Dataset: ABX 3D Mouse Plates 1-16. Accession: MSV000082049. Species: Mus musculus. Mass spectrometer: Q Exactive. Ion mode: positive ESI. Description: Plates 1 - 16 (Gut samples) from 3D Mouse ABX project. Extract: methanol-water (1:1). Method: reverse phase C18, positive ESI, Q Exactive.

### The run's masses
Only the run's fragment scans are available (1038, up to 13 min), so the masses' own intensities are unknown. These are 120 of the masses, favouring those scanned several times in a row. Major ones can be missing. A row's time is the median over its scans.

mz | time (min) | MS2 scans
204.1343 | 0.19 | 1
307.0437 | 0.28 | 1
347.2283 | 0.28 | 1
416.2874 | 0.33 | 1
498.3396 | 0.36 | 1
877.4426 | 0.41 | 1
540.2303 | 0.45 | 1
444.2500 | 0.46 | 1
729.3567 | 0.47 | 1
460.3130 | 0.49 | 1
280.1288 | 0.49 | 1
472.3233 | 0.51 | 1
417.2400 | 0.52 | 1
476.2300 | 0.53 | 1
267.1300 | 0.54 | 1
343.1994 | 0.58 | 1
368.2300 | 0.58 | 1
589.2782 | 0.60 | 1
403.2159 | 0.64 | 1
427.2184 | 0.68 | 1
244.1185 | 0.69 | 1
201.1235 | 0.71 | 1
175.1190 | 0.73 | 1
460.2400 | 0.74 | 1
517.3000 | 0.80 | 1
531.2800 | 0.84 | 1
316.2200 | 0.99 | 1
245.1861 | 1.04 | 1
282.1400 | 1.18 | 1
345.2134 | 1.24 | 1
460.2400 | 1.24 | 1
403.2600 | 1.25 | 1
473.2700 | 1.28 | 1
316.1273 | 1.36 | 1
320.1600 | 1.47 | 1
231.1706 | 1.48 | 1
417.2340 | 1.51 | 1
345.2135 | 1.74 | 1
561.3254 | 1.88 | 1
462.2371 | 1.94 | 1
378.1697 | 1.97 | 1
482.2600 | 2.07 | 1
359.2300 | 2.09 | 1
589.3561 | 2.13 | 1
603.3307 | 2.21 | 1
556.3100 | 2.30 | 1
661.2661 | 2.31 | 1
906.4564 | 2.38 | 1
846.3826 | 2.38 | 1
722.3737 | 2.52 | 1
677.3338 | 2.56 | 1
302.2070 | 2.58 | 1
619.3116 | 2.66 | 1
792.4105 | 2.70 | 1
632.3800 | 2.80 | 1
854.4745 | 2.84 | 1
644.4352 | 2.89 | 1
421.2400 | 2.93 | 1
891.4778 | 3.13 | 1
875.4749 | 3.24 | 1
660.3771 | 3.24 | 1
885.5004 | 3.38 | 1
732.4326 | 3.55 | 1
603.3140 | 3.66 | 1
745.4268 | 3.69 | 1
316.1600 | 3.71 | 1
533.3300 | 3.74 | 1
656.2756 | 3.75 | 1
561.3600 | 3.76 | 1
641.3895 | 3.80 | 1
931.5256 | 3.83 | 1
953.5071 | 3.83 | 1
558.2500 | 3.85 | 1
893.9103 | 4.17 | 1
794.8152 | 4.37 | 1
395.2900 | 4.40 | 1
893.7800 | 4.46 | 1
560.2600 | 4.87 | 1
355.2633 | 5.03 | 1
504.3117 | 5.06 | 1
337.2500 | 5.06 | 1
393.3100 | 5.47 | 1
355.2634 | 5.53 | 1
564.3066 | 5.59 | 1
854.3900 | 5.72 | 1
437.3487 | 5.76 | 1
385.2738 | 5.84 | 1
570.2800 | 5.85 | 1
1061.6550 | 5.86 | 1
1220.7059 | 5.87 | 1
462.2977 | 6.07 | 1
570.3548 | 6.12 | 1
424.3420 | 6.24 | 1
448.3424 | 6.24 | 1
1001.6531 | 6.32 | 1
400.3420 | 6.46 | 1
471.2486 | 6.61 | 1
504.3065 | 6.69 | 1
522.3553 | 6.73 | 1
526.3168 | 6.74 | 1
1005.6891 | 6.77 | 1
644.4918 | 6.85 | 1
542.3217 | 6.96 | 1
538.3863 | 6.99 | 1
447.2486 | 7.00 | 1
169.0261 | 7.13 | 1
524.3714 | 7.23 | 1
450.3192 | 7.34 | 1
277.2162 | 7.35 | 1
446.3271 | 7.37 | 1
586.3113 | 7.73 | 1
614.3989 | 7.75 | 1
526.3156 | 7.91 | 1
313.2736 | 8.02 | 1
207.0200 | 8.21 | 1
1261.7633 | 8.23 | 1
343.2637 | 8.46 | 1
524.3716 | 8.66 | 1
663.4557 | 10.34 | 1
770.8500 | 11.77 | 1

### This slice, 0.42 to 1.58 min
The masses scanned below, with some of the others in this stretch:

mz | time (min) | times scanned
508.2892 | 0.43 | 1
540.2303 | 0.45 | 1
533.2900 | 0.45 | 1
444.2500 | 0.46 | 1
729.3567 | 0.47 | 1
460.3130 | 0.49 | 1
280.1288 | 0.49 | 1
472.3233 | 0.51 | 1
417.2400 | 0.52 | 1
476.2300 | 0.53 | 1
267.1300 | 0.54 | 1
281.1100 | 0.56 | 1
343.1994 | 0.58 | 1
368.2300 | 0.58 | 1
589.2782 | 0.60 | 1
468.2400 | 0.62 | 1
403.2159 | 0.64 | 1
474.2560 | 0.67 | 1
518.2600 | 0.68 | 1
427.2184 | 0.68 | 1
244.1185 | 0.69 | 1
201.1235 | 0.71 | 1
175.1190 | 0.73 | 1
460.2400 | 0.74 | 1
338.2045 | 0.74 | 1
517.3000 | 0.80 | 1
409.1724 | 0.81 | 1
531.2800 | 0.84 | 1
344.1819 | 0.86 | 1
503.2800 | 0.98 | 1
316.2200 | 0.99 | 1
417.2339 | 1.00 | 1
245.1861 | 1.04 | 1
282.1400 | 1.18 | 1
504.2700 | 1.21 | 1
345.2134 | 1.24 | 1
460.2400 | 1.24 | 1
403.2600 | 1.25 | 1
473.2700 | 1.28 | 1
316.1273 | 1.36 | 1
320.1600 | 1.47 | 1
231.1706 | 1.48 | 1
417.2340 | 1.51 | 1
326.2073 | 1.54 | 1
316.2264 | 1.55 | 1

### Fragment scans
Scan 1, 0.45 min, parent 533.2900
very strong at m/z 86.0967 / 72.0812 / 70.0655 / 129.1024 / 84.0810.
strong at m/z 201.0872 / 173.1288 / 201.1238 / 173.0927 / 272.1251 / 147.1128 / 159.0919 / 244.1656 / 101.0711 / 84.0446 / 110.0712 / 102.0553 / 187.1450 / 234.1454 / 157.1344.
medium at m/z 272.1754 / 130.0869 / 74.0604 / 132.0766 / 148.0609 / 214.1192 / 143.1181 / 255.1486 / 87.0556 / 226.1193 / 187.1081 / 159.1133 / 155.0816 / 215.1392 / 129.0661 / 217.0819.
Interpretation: By mass alone: 173.1288 C8H17N2O2+, 173.0927 C7H13N2O3+, 159.1133 C7H15N2O2+, 159.0919 C10H11N2+, 157.1344 C8H17N2O+, 155.0816 C7H11N2O2+, 147.1128 C6H15N2O2+, 143.1181 C7H15N2O+, 130.0869 C6H12NO2+, 129.0661 C5H9N2O2+, 110.0712 C5H8N3+, 102.0553 C4H8NO2+, 101.0711 C4H9N2O+, 87.0556 C3H7N2O+, 86.0967 C5H12N+, 84.0810 C5H10N+, 84.0446 C4H6NO+, 74.0604 C3H8NO+, 72.0812 C4H10N+, 70.0655 C4H8N+. Tentative formulas, best first: C27H42N4O5P+ 0.10. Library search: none.

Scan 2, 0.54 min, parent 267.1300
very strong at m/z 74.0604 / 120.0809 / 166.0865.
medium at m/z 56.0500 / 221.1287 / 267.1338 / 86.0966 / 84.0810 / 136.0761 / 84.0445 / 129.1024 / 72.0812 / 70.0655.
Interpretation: By mass alone: 86.0966 C5H12N+, 84.0810 C5H10N+, 84.0445 C4H6NO+, 74.0604 C3H8NO+, 56.0500 C3H6N+. No formula scored well. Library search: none.

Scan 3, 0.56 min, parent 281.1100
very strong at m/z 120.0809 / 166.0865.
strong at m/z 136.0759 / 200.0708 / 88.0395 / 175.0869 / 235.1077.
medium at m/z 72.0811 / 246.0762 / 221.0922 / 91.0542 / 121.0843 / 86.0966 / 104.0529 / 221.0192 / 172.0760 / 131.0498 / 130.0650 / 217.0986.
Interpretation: By mass alone: 136.0759 C8H10NO+, 120.0809 C8H10N+, 91.0542 C7H7+, 88.0395 C3H6NO2+, 86.0966 C5H12N+, 72.0811 C4H10N+. No formula scored well. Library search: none.

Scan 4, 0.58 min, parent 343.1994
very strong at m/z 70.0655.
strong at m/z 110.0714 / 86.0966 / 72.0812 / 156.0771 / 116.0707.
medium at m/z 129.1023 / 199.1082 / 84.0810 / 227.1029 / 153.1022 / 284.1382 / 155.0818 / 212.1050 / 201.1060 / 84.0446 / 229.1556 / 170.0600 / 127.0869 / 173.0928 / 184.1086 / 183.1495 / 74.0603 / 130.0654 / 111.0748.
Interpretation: Tentatively Leu-Asn-Pro, CC(C)CC(N)C(=O)NC(CC(N)=O)C(=O)N1CCCC1C(=O)O or a related isomer (C15H26N4O5, [M+H]+).
Peaks: 284.1382 = C13H20N2O5+• | 229.1556 = C11H21N2O3+ | 227.1029 = C10H15N2O4+ | 199.1082 = C9H15N2O3+ | 184.1086 = C8H14N3O2+ | 183.1495 = C10H19N2O+ | 173.0928 = C7H13N2O3+ | 170.0600 = C11H8NO+ | 156.0771 = C6H10N3O2+ | 155.0818 = C7H11N2O2+ | 153.1022 = C8H13N2O+ | 130.0654 = C9H8N+ | 127.0869 = C6H11N2O+ | 116.0707 = C5H10NO2+ | 110.0714 = C5H8N3+ | 86.0966 = C5H12N+ | 84.0810 = C5H10N+ | 84.0446 = C4H6NO+ | 74.0603 = C3H8NO+ | 72.0812 = C4H10N+ | 70.0655 = C4H8N+
Candidates for C15H26N4O5 [M+H]+, with the chance of each: Leu-Asn-Pro, CC(C)CC(N)C(=O)NC(CC(N)=O)C(=O)N1CCCC1C(=O)O 38% | Ile-Asn-Pro, CCC(C)C(N)C(=O)NC(CC(N)=O)C(=O)N1CCCC1C(=O)O 7% | none of these 55%

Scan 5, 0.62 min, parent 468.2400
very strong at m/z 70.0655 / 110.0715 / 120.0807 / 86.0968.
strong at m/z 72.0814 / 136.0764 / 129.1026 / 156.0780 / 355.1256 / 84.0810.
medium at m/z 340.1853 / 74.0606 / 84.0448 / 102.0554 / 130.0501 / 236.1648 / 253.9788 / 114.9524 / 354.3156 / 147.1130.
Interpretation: By mass alone: 147.1130 C6H15N2O2+, 136.0764 C8H10NO+, 130.0501 C5H8NO3+, 120.0807 C8H10N+, 110.0715 C5H8N3+, 102.0554 C4H8NO2+, 86.0968 C5H12N+, 84.0810 C5H10N+, 84.0448 C4H6NO+, 74.0606 C3H8NO+, 72.0814 C4H10N+, 70.0655 C4H8N+. No formula scored well. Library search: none.

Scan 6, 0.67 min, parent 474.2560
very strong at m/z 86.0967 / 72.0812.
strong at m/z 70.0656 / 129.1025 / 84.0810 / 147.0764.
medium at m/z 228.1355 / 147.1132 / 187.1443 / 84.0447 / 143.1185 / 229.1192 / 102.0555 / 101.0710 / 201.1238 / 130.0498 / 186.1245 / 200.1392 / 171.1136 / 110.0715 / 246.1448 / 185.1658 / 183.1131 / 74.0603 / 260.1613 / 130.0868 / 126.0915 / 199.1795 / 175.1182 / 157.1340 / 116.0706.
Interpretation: Ion C20H36N5O8+, likely [M+H]+ of C20H35N5O8; structure open.
Peaks: 260.1613 = C11H22N3O4+ | 246.1448 = C10H20N3O4+ | 229.1192 = C10H17N2O4+ | 201.1238 = C9H17N2O3+ | 200.1392 = C9H18N3O2+ | 187.1443 = C9H19N2O2+ | 186.1245 = C8H16N3O2+ | 185.1658 = C10H21N2O+ | 183.1131 = C9H15N2O2+ | 175.1182 = C6H15N4O2+ | 171.1136 = C8H15N2O2+ | 157.1340 = C8H17N2O+ | 147.1132 = C6H15N2O2+ | 147.0764 = C5H11N2O3+ | 143.1185 = C7H15N2O+ | 130.0868 = C6H12NO2+ | 130.0498 = C5H8NO3+ | 126.0915 = C7H12NO+ | 116.0706 = C5H10NO2+ | 110.0715 = C5H8N3+ | 102.0555 = C4H8NO2+ | 101.0710 = C4H9N2O+ | 86.0967 = C5H12N+ | 84.0810 = C5H10N+ | 84.0447 = C4H6NO+ | 74.0603 = C3H8NO+ | 72.0812 = C4H10N+ | 70.0656 = C4H8N+

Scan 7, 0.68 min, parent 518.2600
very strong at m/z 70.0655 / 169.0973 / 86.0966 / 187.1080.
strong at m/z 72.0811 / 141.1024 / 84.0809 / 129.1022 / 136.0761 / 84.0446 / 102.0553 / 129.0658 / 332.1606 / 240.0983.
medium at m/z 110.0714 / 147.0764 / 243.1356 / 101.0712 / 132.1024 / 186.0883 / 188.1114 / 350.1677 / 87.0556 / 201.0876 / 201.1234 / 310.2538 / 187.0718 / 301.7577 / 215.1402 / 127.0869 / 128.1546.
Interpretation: By mass alone: 169.0973 C8H13N2O2+, 147.0764 C5H11N2O3+, 141.1024 C7H13N2O+, 136.0761 C8H10NO+, 132.1024 C6H14NO2+, 129.0658 C5H9N2O2+, 110.0714 C5H8N3+, 102.0553 C4H8NO2+, 101.0712 C4H9N2O+, 87.0556 C3H7N2O+, 86.0966 C5H12N+, 84.0809 C5H10N+, 84.0446 C4H6NO+, 72.0811 C4H10N+, 70.0655 C4H8N+. No formula scored well. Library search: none.

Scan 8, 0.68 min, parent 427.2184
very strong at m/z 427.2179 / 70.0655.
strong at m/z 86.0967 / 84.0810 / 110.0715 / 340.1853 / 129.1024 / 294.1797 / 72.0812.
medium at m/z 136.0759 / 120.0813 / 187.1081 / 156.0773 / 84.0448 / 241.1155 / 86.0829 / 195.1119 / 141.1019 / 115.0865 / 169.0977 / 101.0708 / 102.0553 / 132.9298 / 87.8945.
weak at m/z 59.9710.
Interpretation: Ion formula probably C19H31N4O7+. Another ion of the same compound would help confirm this.
Peaks: 427.2179 = C19H31N4O7+ (precursor) | 187.1081 = C8H15N2O3+ | 169.0977 = C8H13N2O2+ | 156.0773 = C6H10N3O2+ | 141.1019 = C7H13N2O+ | 136.0759 = C8H10NO+ | 120.0813 = C8H10N+ | 115.0865 = C5H11N2O+ | 110.0715 = C5H8N3+ | 102.0553 = C4H8NO2+ | 101.0708 = C4H9N2O+ | 86.0967 = C5H12N+ | 84.0810 = C5H10N+ | 84.0448 = C4H6NO+ | 72.0812 = C4H10N+ | 70.0655 = C4H8N+

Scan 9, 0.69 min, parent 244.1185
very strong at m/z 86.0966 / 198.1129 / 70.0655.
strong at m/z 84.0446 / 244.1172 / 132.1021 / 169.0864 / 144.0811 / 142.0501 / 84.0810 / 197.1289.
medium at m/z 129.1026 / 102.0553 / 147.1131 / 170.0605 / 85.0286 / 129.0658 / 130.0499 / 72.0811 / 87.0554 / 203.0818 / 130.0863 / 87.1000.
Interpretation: Ion C11H18NO5+, likely [M+H]+ of C11H17NO5; structure open.
Peaks: 244.1172 = C11H18NO5+ (precursor) | 198.1129 = C10H16NO3+ (loss of CH2O2) | 169.0864 = C9H13O3+ (loss of C2H5NO2) | 144.0811 = C10H10N+ | 142.0501 = C6H8NO3+ | 132.1021 = C6H14NO2+ | 130.0863 = C6H12NO2+ | 130.0499 = C5H8NO3+ | 102.0553 = C4H8NO2+ | 86.0966 = C5H12N+ | 85.0286 = C4H5O2+ | 84.0810 = C5H10N+ | 84.0446 = C4H6NO+ | 72.0811 = C4H10N+ | 70.0655 = C4H8N+

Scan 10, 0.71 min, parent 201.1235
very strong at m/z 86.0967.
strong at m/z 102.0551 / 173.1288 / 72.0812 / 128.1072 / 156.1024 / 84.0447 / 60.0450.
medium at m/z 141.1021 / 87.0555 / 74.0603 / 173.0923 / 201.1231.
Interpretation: Ion C9H17N2O3+, likely [M+H]+ of C9H16N2O3; structure open. Likely class: Carboxylic acids and derivatives.
Peaks: 201.1231 = C9H17N2O3+ (precursor) | 173.1288 = C8H17N2O2+ (loss of CO) | 173.0923 = C7H13N2O3+ (loss of C2H4) | 156.1024 = C8H14NO2+ (loss of CH3NO) | 141.1021 = C7H13N2O+ (loss of C2H4O2) | 128.1072 = C7H14NO+ (loss of C2H3NO2) | 102.0551 = C4H8NO2+ (loss of C5H9NO) | 87.0555 = C3H7N2O+ | 86.0967 = C5H12N+ | 84.0447 = C4H6NO+ | 74.0603 = C3H8NO+ | 72.0812 = C4H10N+ | 60.0450 = C2H6NO+
Candidates for C9H16N2O3 [M+H]+, with the chance of each: Cyclo-(Ile-Ser), CCC(C)C1NC(=O)C(CO)NC1=O 29% | CC(C)CC1N=C(O)C(CO)N=C1O 19% | none of these 52%

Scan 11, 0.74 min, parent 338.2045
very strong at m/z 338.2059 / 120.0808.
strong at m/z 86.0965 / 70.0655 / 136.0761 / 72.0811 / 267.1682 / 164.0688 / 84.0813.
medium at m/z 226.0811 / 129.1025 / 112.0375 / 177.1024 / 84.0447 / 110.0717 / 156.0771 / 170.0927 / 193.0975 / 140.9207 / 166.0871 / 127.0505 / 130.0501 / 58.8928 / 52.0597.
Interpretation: Ion formula probably C15H29N3NaO4+.
Peaks: 338.2059 = C15H29N3NaO4+ (precursor) | 267.1682 = C12H24N2NaO3+ (loss of C3H5NO) | 226.0811 = C7H13N3NaO4+ | 177.1024 = C10H13N2O+ | 170.0927 = C7H12N3O2+ | 166.0871 = C9H12NO2+ | 164.0688 = C7H11NNaO2+ | 156.0771 = C6H10N3O2+ | 136.0761 = C8H10NO+ | 130.0501 = C5H8NO3+ | 127.0505 = C5H7N2O2+ | 120.0808 = C8H10N+ | 112.0375 = C3H7NNaO2+ | 110.0717 = C5H8N3+ | 86.0965 = C5H12N+ | 84.0813 = C5H10N+ | 84.0447 = C4H6NO+ | 72.0811 = C4H10N+ | 70.0655 = C4H8N+

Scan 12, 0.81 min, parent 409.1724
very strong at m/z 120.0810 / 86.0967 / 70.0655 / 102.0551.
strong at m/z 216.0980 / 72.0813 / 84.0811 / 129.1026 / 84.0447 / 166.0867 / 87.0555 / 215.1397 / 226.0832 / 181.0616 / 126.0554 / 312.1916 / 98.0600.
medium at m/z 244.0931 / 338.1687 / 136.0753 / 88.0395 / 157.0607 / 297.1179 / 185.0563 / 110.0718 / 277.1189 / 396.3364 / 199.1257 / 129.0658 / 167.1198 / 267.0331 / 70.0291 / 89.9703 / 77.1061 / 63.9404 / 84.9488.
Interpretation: Tentatively Gln-Asp-Phe, NC(=O)CCC(N)C(=O)NC(CC(=O)O)C(=O)NC(Cc1ccccc1)C(=O)O or a related isomer (C18H24N4O7, [M+H]+). A better scan would help confirm this.
Peaks: 277.1189 = C14H17N2O4+ | 244.0931 = C9H14N3O5+ | 226.0832 = C9H12N3O4+ | 216.0980 = C8H14N3O4+ | 215.1397 = C10H19N2O3+ | 185.0563 = C7H9N2O4+ | 181.0616 = C8H9N2O3+ | 166.0867 = C9H12NO2+ | 157.0607 = C6H9N2O3+ | 136.0753 = C8H10NO+ | 129.0658 = C5H9N2O2+ | 126.0554 = C6H8NO2+ | 120.0810 = C8H10N+ | 110.0718 = C5H8N3+ | 102.0551 = C4H8NO2+ | 98.0600 = C5H8NO+ | 88.0395 = C3H6NO2+ | 87.0555 = C3H7N2O+ | 86.0967 = C5H12N+ | 84.0811 = C5H10N+ | 84.0447 = C4H6NO+ | 72.0813 = C4H10N+ | 70.0655 = C4H8N+ | 70.0291 = C3H4NO+

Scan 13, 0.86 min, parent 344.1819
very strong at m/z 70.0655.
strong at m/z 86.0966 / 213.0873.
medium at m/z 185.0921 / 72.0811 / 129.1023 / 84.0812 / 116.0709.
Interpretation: Tentatively Asp-Pro-Ile, CCC(C)C(NC(=O)C1CCCN1C(=O)C(N)CC(=O)O)C(=O)O or a related isomer (C15H25N3O6, [M+H]+).
Peaks: 213.0873 = C9H13N2O4+ | 185.0921 = C8H13N2O3+ | 116.0709 = C5H10NO2+ | 86.0966 = C5H12N+ | 84.0812 = C5H10N+ | 72.0811 = C4H10N+ | 70.0655 = C4H8N+
Candidates for C15H25N3O6 [M+H]+, with the chance of each: Asp-Pro-Ile, CCC(C)C(NC(=O)C1CCCN1C(=O)C(N)CC(=O)O)C(=O)O 24% | Asp-Pro-Leu, CC(C)CC(NC(=O)C1CCCN1C(=O)C(N)CC(=O)O)C(=O)O 16% | none of these 60%

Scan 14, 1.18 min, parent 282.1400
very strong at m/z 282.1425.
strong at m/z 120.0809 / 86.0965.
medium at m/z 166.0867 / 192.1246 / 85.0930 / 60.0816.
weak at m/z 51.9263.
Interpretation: No formula scored well. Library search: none.

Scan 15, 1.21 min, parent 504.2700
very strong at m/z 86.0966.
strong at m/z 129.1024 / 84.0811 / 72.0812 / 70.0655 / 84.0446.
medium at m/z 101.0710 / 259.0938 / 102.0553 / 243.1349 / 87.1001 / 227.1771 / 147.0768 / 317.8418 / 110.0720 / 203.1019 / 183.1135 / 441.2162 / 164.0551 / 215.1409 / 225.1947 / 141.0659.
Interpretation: By mass alone: 147.0768 C5H11N2O3+, 102.0553 C4H8NO2+, 101.0710 C4H9N2O+, 86.0966 C5H12N+, 84.0811 C5H10N+, 84.0446 C4H6NO+, 72.0812 C4H10N+, 70.0655 C4H8N+. Tentative formulas, best first: C26H38N3O7+ 0.23. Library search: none.

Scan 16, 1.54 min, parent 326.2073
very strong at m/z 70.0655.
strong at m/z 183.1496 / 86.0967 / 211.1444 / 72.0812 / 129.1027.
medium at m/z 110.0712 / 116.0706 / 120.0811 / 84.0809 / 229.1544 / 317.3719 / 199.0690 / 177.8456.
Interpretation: Tentatively Pro-Ile-Pro, CCC(C)C(NC(=O)C1CCCN1)C(=O)N1CCCC1C(=O)O or a related isomer (C16H27N3O4, [M+H]+).
Peaks: 229.1544 = C11H21N2O3+ (loss of C5H7NO) | 211.1444 = C11H19N2O2+ | 183.1496 = C10H19N2O+ | 120.0811 = C8H10N+ | 116.0706 = C5H10NO2+ | 110.0712 = C5H8N3+ | 86.0967 = C5H12N+ | 84.0809 = C5H10N+ | 72.0812 = C4H10N+ | 70.0655 = C4H8N+
Candidates for C16H27N3O4 [M+H]+, with the chance of each: Pro-Ile-Pro, CCC(C)C(NC(=O)C1CCCN1)C(=O)N1CCCC1C(=O)O 39% | Pro-Leu-Pro, CC(C)CC(NC(=O)C1CCCN1)C(=O)N1CCCC1C(=O)O 7% | Ile-Pro-Pro, CCC(C)C(N)C(=O)N1CCCC1C(=O)N1CCCC1C(=O)O 4% | none of these 50%

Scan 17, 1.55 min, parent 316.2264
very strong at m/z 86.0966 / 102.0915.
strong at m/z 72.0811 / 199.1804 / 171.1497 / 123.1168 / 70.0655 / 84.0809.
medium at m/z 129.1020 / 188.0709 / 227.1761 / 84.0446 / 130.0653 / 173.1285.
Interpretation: By mass alone: 123.1168 C9H15+, 102.0915 C5H12NO+, 86.0966 C5H12N+, 84.0809 C5H10N+, 84.0446 C4H6NO+, 72.0811 C4H10N+, 70.0655 C4H8N+. Tentative formulas, best first: C20H30NO2+ 0.27. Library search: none.

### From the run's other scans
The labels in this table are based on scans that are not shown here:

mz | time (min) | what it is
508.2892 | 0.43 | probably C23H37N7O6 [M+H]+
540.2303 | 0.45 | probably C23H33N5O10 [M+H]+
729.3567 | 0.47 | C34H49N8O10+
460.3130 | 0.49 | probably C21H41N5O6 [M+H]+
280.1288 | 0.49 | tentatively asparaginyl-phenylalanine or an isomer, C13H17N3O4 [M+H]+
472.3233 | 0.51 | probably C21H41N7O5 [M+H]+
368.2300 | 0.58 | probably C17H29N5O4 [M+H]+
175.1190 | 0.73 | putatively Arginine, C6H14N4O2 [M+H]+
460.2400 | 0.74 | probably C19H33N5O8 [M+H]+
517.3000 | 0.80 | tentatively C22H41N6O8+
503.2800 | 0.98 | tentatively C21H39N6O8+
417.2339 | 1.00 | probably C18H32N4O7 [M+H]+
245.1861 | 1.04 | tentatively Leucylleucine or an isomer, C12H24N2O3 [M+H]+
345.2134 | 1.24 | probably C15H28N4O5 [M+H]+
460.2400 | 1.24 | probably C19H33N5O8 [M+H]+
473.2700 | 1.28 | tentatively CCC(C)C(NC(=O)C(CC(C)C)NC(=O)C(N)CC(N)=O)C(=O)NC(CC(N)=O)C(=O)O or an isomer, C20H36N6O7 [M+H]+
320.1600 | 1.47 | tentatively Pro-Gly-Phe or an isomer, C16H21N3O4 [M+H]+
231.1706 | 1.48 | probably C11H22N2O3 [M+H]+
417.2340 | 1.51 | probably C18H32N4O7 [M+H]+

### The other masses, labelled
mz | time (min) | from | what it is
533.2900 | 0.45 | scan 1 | unassigned
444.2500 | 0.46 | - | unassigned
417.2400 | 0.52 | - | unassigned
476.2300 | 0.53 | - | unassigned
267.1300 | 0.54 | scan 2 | unassigned
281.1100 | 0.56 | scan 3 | unassigned
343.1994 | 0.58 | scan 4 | tentatively Leu-Asn-Pro or an isomer, C15H26N4O5 [M+H]+
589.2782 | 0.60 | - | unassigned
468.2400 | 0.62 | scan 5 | unassigned
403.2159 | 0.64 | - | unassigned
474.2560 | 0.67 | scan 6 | probably C20H35N5O8 [M+H]+
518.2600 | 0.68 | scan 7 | unassigned
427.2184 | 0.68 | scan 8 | tentatively C19H31N4O7+
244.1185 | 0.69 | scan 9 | probably C11H17NO5 [M+H]+
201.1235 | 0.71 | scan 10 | probably C9H16N2O3 [M+H]+
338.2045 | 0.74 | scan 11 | tentatively C15H29N3NaO4+
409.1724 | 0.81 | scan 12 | tentatively Gln-Asp-Phe or an isomer, C18H24N4O7 [M+H]+
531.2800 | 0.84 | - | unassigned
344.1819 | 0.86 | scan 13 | tentatively Asp-Pro-Ile or an isomer, C15H25N3O6 [M+H]+
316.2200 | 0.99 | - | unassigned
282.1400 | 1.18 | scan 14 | unassigned
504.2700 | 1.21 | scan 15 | unassigned
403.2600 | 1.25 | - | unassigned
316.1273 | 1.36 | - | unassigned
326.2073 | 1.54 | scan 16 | tentatively Pro-Ile-Pro or an isomer, C16H27N3O4 [M+H]+
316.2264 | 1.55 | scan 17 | unassigned